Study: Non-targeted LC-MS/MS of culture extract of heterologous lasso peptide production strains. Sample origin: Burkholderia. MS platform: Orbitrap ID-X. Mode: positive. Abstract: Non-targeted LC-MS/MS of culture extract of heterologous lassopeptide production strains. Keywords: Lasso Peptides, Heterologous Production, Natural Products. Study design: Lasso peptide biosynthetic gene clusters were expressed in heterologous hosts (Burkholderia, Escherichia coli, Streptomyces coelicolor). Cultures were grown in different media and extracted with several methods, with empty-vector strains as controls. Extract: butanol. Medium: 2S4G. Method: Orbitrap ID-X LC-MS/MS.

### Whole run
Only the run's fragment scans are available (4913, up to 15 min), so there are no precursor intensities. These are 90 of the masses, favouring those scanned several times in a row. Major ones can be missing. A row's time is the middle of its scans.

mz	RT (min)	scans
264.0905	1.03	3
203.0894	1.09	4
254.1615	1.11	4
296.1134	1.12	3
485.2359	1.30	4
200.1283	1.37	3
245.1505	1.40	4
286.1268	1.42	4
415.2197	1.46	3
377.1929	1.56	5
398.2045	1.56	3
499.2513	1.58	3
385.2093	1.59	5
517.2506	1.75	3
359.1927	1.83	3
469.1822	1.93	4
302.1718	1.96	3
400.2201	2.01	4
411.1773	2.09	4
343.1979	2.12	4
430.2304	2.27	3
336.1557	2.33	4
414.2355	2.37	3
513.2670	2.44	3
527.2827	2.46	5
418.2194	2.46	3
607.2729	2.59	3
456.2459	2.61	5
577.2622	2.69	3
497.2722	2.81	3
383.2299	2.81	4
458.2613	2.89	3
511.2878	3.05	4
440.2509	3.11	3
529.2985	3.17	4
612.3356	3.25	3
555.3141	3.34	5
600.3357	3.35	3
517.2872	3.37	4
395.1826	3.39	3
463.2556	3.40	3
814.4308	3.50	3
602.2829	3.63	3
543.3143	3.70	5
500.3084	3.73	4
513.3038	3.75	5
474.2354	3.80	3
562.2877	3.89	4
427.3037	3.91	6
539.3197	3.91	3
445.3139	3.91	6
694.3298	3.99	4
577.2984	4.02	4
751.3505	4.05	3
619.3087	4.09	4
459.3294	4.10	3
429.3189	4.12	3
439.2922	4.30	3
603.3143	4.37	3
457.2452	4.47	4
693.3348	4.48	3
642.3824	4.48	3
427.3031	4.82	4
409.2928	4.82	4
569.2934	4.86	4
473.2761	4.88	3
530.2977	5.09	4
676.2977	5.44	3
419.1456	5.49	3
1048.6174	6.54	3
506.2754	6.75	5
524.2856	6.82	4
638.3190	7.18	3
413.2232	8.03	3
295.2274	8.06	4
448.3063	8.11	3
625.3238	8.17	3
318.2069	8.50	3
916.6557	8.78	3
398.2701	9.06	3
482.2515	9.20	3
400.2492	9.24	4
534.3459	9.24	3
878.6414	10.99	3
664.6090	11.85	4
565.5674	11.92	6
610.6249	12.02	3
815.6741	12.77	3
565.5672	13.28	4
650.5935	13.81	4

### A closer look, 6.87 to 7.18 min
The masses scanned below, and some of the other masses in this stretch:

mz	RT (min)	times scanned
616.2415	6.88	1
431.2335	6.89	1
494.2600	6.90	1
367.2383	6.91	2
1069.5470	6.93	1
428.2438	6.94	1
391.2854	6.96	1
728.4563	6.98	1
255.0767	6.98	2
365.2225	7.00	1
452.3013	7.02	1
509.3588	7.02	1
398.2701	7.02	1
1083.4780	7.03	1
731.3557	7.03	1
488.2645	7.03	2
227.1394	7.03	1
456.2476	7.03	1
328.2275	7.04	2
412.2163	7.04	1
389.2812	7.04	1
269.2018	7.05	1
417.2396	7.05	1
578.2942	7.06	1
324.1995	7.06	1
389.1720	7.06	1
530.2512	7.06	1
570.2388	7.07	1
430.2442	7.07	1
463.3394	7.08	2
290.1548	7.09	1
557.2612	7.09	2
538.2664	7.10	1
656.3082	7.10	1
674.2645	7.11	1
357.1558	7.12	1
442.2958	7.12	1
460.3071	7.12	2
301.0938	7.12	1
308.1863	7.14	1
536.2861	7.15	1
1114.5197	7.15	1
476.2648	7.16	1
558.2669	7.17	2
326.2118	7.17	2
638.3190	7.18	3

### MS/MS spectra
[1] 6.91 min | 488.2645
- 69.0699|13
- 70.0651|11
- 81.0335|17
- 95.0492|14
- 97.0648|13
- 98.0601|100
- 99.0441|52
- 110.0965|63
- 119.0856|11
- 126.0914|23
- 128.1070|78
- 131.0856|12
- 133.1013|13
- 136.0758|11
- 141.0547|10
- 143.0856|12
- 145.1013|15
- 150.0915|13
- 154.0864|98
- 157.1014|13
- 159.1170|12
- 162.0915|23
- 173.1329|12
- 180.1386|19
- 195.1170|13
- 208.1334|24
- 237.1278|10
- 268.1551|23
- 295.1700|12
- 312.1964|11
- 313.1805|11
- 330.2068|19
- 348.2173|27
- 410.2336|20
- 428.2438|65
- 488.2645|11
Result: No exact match. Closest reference: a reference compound, CC(=O)OC(C)C=CC(=O)NC1CC(C)C(CC=C(C)C=CC2OC(C)(O)CC3(CO3)C2O)OC1C ([M+H-2H2O]+ 472.2694), shifted by +15.9949 (+O). That gives C27H38NO7+. Treat the relationship as a lead only.
Fragment ions:
69.0699 C5H9+
70.0651 C4H8N+
81.0335 C5H5O+
95.0492 C6H7O+
97.0648 C6H9O+
98.0601 C5H8NO+
99.0441 C5H7O2+
110.0965 C7H12N+
119.0856 C9H11+
126.0914 C7H12NO+
128.1070 C7H14NO+
131.0856 C10H11+
143.0856 C11H11+
145.1013 C11H13+
154.0864 C8H12NO2+
157.1014 C12H13+
162.0915 C10H12NO+
180.1386 C11H18NO+
195.1170 C15H15+
208.1334 C12H18NO2+
237.1278 C17H17O+
268.1551 C14H22NO4+
295.1700 C20H23O2+
313.1805 C20H25O3+
330.2068 C20H28NO3+
348.2173 C20H30NO4+
410.2336 C25H32NO4+
428.2438 C25H34NO5+
488.2645 precursor

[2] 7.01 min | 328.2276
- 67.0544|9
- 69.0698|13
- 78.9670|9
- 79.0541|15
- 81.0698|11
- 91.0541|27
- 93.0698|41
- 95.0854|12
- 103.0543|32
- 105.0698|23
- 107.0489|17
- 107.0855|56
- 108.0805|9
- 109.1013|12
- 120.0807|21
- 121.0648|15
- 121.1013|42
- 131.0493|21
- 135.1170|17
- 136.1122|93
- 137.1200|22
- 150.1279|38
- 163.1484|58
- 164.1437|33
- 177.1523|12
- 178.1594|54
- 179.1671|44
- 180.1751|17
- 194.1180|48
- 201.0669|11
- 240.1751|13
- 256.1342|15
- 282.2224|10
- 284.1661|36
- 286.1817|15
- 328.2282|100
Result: C21H30NO2+; most likely C21H29NO2 as [M+H]+. No structure assigned. Estimated probability 0.85.
Fragment ions:
67.0544 C5H7+
69.0698 C5H9+
79.0541 C6H7+
81.0698 C6H9+
91.0541 C7H7+
93.0698 C7H9+
95.0854 C7H11+
103.0543 C8H7+
105.0698 C8H9+
107.0489 C7H7O+
107.0855 C8H11+
108.0805 C7H10N+
109.1013 C8H13+
120.0807 C8H10N+
121.0648 C8H9O+
121.1013 C9H13+
131.0493 C9H7O+
135.1170 C10H15+
136.1122 C9H14N+
150.1279 C10H16N+
163.1484 C12H19+
164.1437 C11H18N+
178.1594 C12H20N+
180.1751 C12H22N+
194.1180 C11H16NO2+
240.1751 C17H22N+
256.1342 C16H18NO2+
282.2224 C20H28N+
328.2282 precursor

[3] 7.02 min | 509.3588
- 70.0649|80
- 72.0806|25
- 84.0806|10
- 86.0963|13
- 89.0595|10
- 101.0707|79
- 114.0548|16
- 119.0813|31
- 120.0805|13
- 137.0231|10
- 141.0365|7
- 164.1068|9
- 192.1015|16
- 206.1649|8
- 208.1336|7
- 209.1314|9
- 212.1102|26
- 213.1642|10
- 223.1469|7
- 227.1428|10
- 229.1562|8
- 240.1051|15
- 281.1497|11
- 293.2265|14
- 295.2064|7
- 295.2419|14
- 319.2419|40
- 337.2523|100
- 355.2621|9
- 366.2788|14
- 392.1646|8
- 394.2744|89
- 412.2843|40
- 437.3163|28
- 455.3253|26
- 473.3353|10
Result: C28H49N2O6+; most likely C28H48N2O6 as [M+H]+. No structure assigned. Estimated probability 0.93. Likely class: Steroids and steroid derivatives.
Fragment ions:
70.0649 C4H8N+
72.0806 C4H10N+
84.0806 C5H10N+
86.0963 C5H12N+
101.0707 C4H9N2O+
114.0548 C5H8NO2+
119.0813 C4H11N2O2+
120.0805 C8H10N+
137.0231 C7H5O3+
164.1068 C10H14NO+
192.1015 C11H14NO2+
208.1336 C12H18NO2+
213.1642 C16H21+
227.1428 C16H19O+
281.1497 C14H21N2O4+
366.2788 C25H36NO+
394.2744 C26H36NO2+
412.2843 C26H38NO3+
437.3163 C28H41N2O2+
455.3253 C28H43N2O3+
Ranked candidates for C28H48N2O6 [M+H]+:
18% CC(CCC(=O)NCC(=O)NCCO)C1CCC2C3C(O)CC4CC(O)CCC4(C)C3CC(O)C12C (in silico)
82% none of these

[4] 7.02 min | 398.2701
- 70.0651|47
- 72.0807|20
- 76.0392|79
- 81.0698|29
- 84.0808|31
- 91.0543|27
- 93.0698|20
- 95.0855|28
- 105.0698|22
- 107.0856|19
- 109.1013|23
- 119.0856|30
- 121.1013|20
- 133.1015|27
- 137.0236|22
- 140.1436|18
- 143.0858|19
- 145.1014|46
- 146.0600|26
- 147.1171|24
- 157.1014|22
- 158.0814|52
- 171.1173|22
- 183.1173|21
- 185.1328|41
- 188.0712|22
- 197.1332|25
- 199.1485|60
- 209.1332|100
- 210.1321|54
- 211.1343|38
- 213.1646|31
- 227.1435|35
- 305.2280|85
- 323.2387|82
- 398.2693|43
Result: Neutral losses: C2H5NO2 to 323.2387. By mass alone: 171.1173 C13H15+, 158.0814 C7H12NO3+, 157.1014 C12H13+, 147.1171 C11H15+, 145.1014 C11H13+, 143.0858 C11H11+, 140.1436 C9H18N+, 133.1015 C10H13+, 121.1013 C9H13+, 119.0856 C9H11+, 109.1013 C8H13+, 107.0856 C8H11+, 105.0698 C8H9+, 95.0855 C7H11+, 93.0698 C7H9+, 91.0543 C7H7+, 84.0808 C5H10N+, 81.0698 C6H9+, 76.0392 C2H6NO2+, 72.0807 C4H10N+, 70.0651 C4H8N+. Possible markers: 91.0543 (benzyl or tropylium), 84.0808 (lysine or pipecolate immonium), 70.0651 (proline immonium).

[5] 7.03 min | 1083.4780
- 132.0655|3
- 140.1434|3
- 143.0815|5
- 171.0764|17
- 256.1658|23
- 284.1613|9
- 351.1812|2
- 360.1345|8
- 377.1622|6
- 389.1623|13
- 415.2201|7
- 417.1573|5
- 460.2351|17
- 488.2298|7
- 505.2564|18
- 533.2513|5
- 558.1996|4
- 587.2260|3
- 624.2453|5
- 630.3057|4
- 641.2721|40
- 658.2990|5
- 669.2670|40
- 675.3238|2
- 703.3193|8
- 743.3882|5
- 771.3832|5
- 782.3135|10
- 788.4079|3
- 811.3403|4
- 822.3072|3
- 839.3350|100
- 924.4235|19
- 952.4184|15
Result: By mass alone: 171.0764 C7H11N2O3+, 143.0815 C6H11N2O2+.

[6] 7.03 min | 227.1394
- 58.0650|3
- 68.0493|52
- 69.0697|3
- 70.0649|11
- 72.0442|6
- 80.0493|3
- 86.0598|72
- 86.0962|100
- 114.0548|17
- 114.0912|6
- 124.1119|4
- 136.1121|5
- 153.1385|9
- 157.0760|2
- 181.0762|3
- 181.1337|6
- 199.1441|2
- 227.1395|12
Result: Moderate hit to cyclo(L-Leu-L-4-Hyp), C1C(O)CN2C(=O)C(CC(C)C)NC(=O)C12; C11H18N2O3 as [M+H]+. The formula is firmer than the structure. (Organic acids and derivatives > Carboxylic acids and derivatives).
Fragment ions:
58.0650 C3H8N+
68.0493 C4H6N+
69.0697 C5H9+
70.0649 C4H8N+
72.0442 C3H6NO+
80.0493 C5H6N+
86.0598 C4H8NO+
86.0962 C5H12N+
114.0548 C5H8NO2+
114.0912 C6H12NO+
124.1119 C8H14N+
136.1121 C9H14N+
153.1385 C9H17N2+
181.1337 C10H17N2O+
199.1441 C10H19N2O2+
227.1395 precursor

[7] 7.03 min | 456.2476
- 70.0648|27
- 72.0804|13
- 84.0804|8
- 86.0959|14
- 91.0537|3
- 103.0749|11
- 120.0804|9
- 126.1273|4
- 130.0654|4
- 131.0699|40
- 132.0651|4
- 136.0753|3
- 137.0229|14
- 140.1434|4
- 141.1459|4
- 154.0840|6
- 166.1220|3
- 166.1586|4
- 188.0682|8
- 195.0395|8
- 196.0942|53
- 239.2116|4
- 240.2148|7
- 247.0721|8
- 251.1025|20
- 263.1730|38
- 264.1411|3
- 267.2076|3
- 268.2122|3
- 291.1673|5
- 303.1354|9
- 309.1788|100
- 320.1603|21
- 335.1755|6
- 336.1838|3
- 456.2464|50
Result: By mass alone: 120.0804 C8H10N+, 86.0959 C5H12N+, 84.0804 C5H10N+, 72.0804 C4H10N+, 70.0648 C4H8N+. Possible markers: 70.0648 (proline immonium).

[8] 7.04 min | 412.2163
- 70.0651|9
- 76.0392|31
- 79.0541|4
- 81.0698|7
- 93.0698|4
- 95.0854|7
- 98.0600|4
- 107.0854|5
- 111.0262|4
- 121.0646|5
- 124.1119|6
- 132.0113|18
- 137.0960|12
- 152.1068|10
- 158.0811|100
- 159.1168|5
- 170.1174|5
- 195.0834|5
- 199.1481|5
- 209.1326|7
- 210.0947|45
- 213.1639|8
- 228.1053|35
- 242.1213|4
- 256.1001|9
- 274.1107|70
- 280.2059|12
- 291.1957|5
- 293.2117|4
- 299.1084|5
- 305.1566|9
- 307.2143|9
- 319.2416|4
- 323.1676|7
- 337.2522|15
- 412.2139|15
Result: Candidate ion formulas, none certain: C21H34NO5S+ 0.75. Under C21H34NO5S+: assigned ions: 323.1676 C18H27O3S+, 305.1566 C18H25O2S+, 293.2117 C18H29O3+, 291.1957 C18H27O3+, 280.2059 C20H26N+, 274.1107 C12H20NO4S+, 256.1001 C12H18NO3S+, 242.1213 C12H20NO2S+, 228.1053 C11H18NO2S+, 213.1639 C16H21+, 210.0947 C11H16NOS+, 209.1326 C16H17+, 199.1481 C15H19+, 195.0834 C11H15OS+, 170.1174 C9H16NO2+, 159.1168 C12H15+, 158.0811 C7H12NO3+, 152.1068 C9H14NO+, 137.0960 C9H13O+, 132.0113 C4H6NO2S+, 124.1119 C8H14N+, 121.0646 C8H9O+, 111.0262 C6H7S+, 107.0854 C8H11+, 98.0600 C5H8NO+, 95.0854 C7H11+, 93.0698 C7H9+, 81.0698 C6H9+, 79.0541 C6H7+, 76.0392 C2H6NO2+, 70.0651 C4H8N+.

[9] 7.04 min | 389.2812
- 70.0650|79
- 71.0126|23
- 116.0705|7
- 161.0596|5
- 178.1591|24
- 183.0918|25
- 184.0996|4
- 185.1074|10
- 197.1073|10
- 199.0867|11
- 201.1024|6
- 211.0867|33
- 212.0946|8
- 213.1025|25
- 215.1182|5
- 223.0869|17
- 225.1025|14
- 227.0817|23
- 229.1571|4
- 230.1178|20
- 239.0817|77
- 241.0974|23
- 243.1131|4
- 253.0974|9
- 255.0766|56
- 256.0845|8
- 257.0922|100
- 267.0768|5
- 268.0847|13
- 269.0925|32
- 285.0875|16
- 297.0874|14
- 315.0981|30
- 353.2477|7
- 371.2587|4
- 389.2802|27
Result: By mass alone: 116.0705 C5H10NO2+, 71.0126 C3H3O2+, 70.0650 C4H8N+. Possible markers: 70.0650 (proline immonium).

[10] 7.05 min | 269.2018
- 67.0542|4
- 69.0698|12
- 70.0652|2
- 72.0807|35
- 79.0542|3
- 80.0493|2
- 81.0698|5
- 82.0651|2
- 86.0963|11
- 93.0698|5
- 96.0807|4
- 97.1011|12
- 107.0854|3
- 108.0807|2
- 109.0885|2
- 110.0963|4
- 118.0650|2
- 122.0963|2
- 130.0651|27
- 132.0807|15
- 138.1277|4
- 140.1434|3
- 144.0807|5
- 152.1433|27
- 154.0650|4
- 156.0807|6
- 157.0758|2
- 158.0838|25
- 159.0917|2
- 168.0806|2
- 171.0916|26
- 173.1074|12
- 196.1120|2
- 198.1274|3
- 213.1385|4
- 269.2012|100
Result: Neutral losses: C4H8 to 213.1385. Candidate ion formulas, none certain: C18H25N2+ 0.81. Top candidate: [M+H]+ of C18H24N2. Under C18H25N2+: fragments: 213.1385 C14H17N2+, 198.1274 C14H16N+, 196.1120 C14H14N+, 173.1074 C11H13N2+, 171.0916 C11H11N2+, 168.0806 C12H10N+, 159.0917 C10H11N2+, 157.0758 C10H9N2+, 156.0807 C11H10N+, 154.0650 C11H8N+, 152.1433 C10H18N+, 144.0807 C10H10N+, 140.1434 C9H18N+, 138.1277 C9H16N+, 132.0807 C9H10N+, 130.0651 C9H8N+, 122.0963 C8H12N+, 118.0650 C8H8N+, 110.0963 C7H12N+, 108.0807 C7H10N+, 107.0854 C8H11+, 97.1011 C7H13+, 96.0807 C6H10N+, 93.0698 C7H9+, 86.0963 C5H12N+, 82.0651 C5H8N+, 81.0698 C6H9+, 80.0493 C5H6N+, 79.0542 C6H7+, 72.0807 C4H10N+, 70.0652 C4H8N+, 69.0698 C5H9+, 67.0542 C5H7+.

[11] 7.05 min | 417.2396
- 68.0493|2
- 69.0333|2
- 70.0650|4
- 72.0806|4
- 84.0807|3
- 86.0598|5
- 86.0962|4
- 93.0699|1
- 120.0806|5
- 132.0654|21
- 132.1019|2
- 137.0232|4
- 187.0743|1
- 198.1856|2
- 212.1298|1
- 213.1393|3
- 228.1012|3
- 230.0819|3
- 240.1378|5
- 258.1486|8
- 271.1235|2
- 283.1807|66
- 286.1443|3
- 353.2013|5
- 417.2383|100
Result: By mass alone: 132.0654 C5H10NO3+, 120.0806 C8H10N+, 86.0962 C5H12N+, 86.0598 C4H8NO+, 72.0806 C4H10N+, 70.0650 C4H8N+. Candidate ion formulas, none certain: C23H33N2O5+ 0.38.

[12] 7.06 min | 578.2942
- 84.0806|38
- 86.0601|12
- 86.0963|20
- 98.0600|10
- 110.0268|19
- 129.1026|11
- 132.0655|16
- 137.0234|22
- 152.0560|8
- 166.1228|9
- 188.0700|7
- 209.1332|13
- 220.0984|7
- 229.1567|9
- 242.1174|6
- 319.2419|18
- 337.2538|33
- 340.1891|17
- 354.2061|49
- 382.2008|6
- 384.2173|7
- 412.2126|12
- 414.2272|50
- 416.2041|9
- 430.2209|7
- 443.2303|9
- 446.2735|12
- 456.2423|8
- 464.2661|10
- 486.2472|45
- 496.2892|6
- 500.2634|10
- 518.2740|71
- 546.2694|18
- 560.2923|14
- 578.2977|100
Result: Neutral losses: C2H4O2 to 518.2740. By mass alone: 166.1228 C10H16NO+, 132.0655 C5H10NO3+, 129.1026 C6H13N2O+, 98.0600 C5H8NO+, 86.0963 C5H12N+, 86.0601 C4H8NO+, 84.0806 C5H10N+. Possible markers: 86.0963 (leucine or isoleucine immonium), 84.0806 (lysine or pipecolate immonium). Candidate ion formulas, none certain: C30H44NO10+ 0.13.

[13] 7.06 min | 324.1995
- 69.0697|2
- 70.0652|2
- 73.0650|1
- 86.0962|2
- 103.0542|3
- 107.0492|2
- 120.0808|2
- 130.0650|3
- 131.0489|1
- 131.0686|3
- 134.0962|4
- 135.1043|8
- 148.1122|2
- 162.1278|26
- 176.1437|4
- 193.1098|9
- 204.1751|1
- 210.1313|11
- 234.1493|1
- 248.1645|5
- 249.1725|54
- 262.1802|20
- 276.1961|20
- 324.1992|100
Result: Ion formula probably C18H30NO2S+. Estimated probability 0.58.
Fragment ions:
103.0542 C8H7+
120.0808 C8H10N+
130.0650 C9H8N+
134.0962 C9H12N+
135.1043 C9H13N+•
162.1278 C11H16N+
176.1437 C12H18N+
193.1098 C11H15NO2+•
210.1313 C12H20NS+
248.1645 C15H22NO2+
249.1725 C15H23NO2+•
262.1802 C16H24NO2+
276.1961 C17H26NO2+
324.1992 precursor
Ranked candidates for C18H29NO2S [M+H]+:
10% CSCCOC(=O)C(C)Nc1c(C(C)C)cccc1C(C)C
90% none of these

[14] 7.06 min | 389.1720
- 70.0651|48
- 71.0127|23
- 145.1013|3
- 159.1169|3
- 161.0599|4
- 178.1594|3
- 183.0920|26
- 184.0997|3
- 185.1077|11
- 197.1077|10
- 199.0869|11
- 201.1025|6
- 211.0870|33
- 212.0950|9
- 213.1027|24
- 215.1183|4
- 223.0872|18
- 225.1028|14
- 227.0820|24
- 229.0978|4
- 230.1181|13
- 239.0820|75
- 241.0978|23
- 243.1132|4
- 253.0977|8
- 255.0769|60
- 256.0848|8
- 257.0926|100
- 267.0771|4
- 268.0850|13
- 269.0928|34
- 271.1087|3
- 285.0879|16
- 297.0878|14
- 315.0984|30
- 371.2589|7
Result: Likely metal adduct ion. Estimated probability 0.61.

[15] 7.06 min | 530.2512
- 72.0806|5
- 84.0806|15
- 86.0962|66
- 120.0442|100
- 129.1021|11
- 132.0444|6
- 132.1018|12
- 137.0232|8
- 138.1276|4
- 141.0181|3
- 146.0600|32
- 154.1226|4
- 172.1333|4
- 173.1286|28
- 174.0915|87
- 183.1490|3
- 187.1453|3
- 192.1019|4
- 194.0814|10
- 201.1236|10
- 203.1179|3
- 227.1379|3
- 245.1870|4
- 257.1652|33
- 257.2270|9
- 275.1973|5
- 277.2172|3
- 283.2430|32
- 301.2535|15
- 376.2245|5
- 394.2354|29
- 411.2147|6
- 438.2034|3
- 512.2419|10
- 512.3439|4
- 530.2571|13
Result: By mass alone: 173.1286 C8H17N2O2+, 132.1018 C6H14NO2+, 129.1021 C6H13N2O+, 86.0962 C5H12N+, 84.0806 C5H10N+. Possible markers: 86.0962 (leucine or isoleucine immonium), 84.0806 (lysine or pipecolate immonium). Candidate ion formulas, none certain: C27H36N3O8+ 0.24.

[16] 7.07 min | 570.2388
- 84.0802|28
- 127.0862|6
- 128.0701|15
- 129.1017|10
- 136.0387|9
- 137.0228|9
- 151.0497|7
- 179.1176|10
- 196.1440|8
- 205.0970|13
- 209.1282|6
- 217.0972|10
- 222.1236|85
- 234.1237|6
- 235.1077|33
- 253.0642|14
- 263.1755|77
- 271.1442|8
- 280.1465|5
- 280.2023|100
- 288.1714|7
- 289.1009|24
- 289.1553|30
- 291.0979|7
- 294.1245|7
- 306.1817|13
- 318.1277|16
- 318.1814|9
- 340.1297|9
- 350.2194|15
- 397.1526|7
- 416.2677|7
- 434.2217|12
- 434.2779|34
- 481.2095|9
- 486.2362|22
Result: By mass alone: 84.0802 C5H10N+. Possible markers: 84.0802 (lysine or pipecolate immonium).

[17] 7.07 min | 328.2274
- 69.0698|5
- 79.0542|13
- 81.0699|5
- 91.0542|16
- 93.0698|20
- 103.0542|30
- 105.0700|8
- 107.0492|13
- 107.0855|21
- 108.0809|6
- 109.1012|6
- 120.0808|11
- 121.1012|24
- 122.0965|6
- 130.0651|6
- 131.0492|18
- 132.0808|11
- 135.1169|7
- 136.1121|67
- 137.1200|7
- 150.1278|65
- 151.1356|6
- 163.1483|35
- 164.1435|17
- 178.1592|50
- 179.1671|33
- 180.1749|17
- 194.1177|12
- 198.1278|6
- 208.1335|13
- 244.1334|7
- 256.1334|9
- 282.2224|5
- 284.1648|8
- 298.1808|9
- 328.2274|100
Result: C21H30NO2+; most likely C21H29NO2 as [M+H]+. No structure assigned. Estimated probability 0.87. Likely class: Carboxylic acids and derivatives.
Fragment ions:
69.0698 C5H9+
79.0542 C6H7+
81.0699 C6H9+
91.0542 C7H7+
93.0698 C7H9+
103.0542 C8H7+
105.0700 C8H9+
107.0492 C7H7O+
107.0855 C8H11+
108.0809 C7H10N+
109.1012 C8H13+
120.0808 C8H10N+
121.1012 C9H13+
122.0965 C8H12N+
130.0651 C9H8N+
131.0492 C9H7O+
132.0808 C9H10N+
135.1169 C10H15+
136.1121 C9H14N+
150.1278 C10H16N+
163.1483 C12H19+
164.1435 C11H18N+
178.1592 C12H20N+
180.1749 C12H22N+
194.1177 C11H16NO2+
198.1278 C14H16N+
208.1335 C12H18NO2+
244.1334 C15H18NO2+
256.1334 C16H18NO2+
282.2224 C20H28N+
284.1648 C18H22NO2+
298.1808 C19H24NO2+
328.2274 precursor

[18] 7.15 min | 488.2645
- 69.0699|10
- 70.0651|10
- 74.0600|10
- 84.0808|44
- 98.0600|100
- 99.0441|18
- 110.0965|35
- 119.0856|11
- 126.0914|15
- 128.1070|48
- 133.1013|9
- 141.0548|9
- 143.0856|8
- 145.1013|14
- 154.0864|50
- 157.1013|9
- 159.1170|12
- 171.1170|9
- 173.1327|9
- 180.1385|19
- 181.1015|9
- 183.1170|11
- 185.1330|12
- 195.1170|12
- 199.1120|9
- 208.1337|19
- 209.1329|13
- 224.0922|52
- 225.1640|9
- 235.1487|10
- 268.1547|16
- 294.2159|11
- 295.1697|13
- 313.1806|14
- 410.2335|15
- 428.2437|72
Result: Composition C27H38NO7+; not identified further. Estimated probability 0.98.
Fragment ions:
69.0699 C5H9+
70.0651 C4H8N+
74.0600 C3H8NO+
84.0808 C5H10N+
98.0600 C5H8NO+
99.0441 C5H7O2+
110.0965 C7H12N+
119.0856 C9H11+
126.0914 C7H12NO+
128.1070 C7H14NO+
133.1013 C10H13+
141.0548 C7H9O3+
143.0856 C11H11+
145.1013 C11H13+
154.0864 C8H12NO2+
157.1013 C12H13+
159.1170 C12H15+
171.1170 C13H15+
173.1327 C13H17+
180.1385 C11H18NO+
181.1015 C14H13+
183.1170 C14H15+
185.1330 C14H17+
195.1170 C15H15+
199.1120 C14H15O+
208.1337 C12H18NO2+
209.1329 C16H17+
224.0922 C11H14NO4+
225.1640 C17H21+
235.1487 C18H19+
268.1547 C14H22NO4+
295.1697 C20H23O2+
313.1806 C20H25O3+
410.2335 C25H32NO4+
428.2437 C25H34NO5+

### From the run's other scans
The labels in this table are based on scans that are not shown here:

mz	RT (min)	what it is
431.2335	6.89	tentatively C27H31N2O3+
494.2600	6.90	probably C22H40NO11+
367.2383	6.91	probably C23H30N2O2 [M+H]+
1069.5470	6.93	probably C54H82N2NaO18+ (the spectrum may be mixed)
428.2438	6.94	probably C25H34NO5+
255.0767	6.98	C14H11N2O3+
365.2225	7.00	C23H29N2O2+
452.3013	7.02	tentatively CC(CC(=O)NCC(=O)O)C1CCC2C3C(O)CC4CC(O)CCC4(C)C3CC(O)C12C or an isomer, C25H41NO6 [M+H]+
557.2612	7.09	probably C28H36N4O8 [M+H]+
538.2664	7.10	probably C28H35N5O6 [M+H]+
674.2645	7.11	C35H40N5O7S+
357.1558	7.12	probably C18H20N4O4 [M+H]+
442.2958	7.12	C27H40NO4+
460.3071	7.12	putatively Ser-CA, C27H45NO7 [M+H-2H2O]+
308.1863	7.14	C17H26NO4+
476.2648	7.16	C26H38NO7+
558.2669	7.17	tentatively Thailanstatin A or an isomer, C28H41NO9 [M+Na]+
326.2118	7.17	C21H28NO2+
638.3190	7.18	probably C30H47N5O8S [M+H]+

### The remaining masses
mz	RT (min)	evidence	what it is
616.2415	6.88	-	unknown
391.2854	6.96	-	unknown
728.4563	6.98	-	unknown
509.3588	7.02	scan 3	probably C28H48N2O6 [M+H]+
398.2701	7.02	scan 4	unknown
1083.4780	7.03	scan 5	unknown
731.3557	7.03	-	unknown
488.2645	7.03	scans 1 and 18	C27H38NO7+
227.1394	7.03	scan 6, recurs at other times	tentatively cyclo(L-Leu-L-4-Hyp) or an isomer, C11H18N2O3 [M+H]+ (perhaps background, or a peak's tail)
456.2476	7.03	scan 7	unknown
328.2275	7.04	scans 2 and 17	probably C21H29NO2 [M+H]+
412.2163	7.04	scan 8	unknown
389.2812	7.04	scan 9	unknown
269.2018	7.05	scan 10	unknown
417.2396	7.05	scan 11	unknown
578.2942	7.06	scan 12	unknown
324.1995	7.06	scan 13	tentatively C18H30NO2S+
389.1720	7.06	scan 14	probably a metal adduct ion
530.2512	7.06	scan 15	unknown
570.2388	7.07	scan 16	unknown
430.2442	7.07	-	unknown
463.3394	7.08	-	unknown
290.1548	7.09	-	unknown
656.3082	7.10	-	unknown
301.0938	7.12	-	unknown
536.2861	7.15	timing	probably [M+H]+ of the molecule that gives 558.2669 (tentatively Thailanstatin A or an isomer)
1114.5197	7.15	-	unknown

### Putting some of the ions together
- At 7.17 min, 2 masses probably come from one molecule, tentatively Thailanstatin A or an isomer (C28H41NO9): 558.2669 [M+Na]+ and 536.2861 [M+H]+.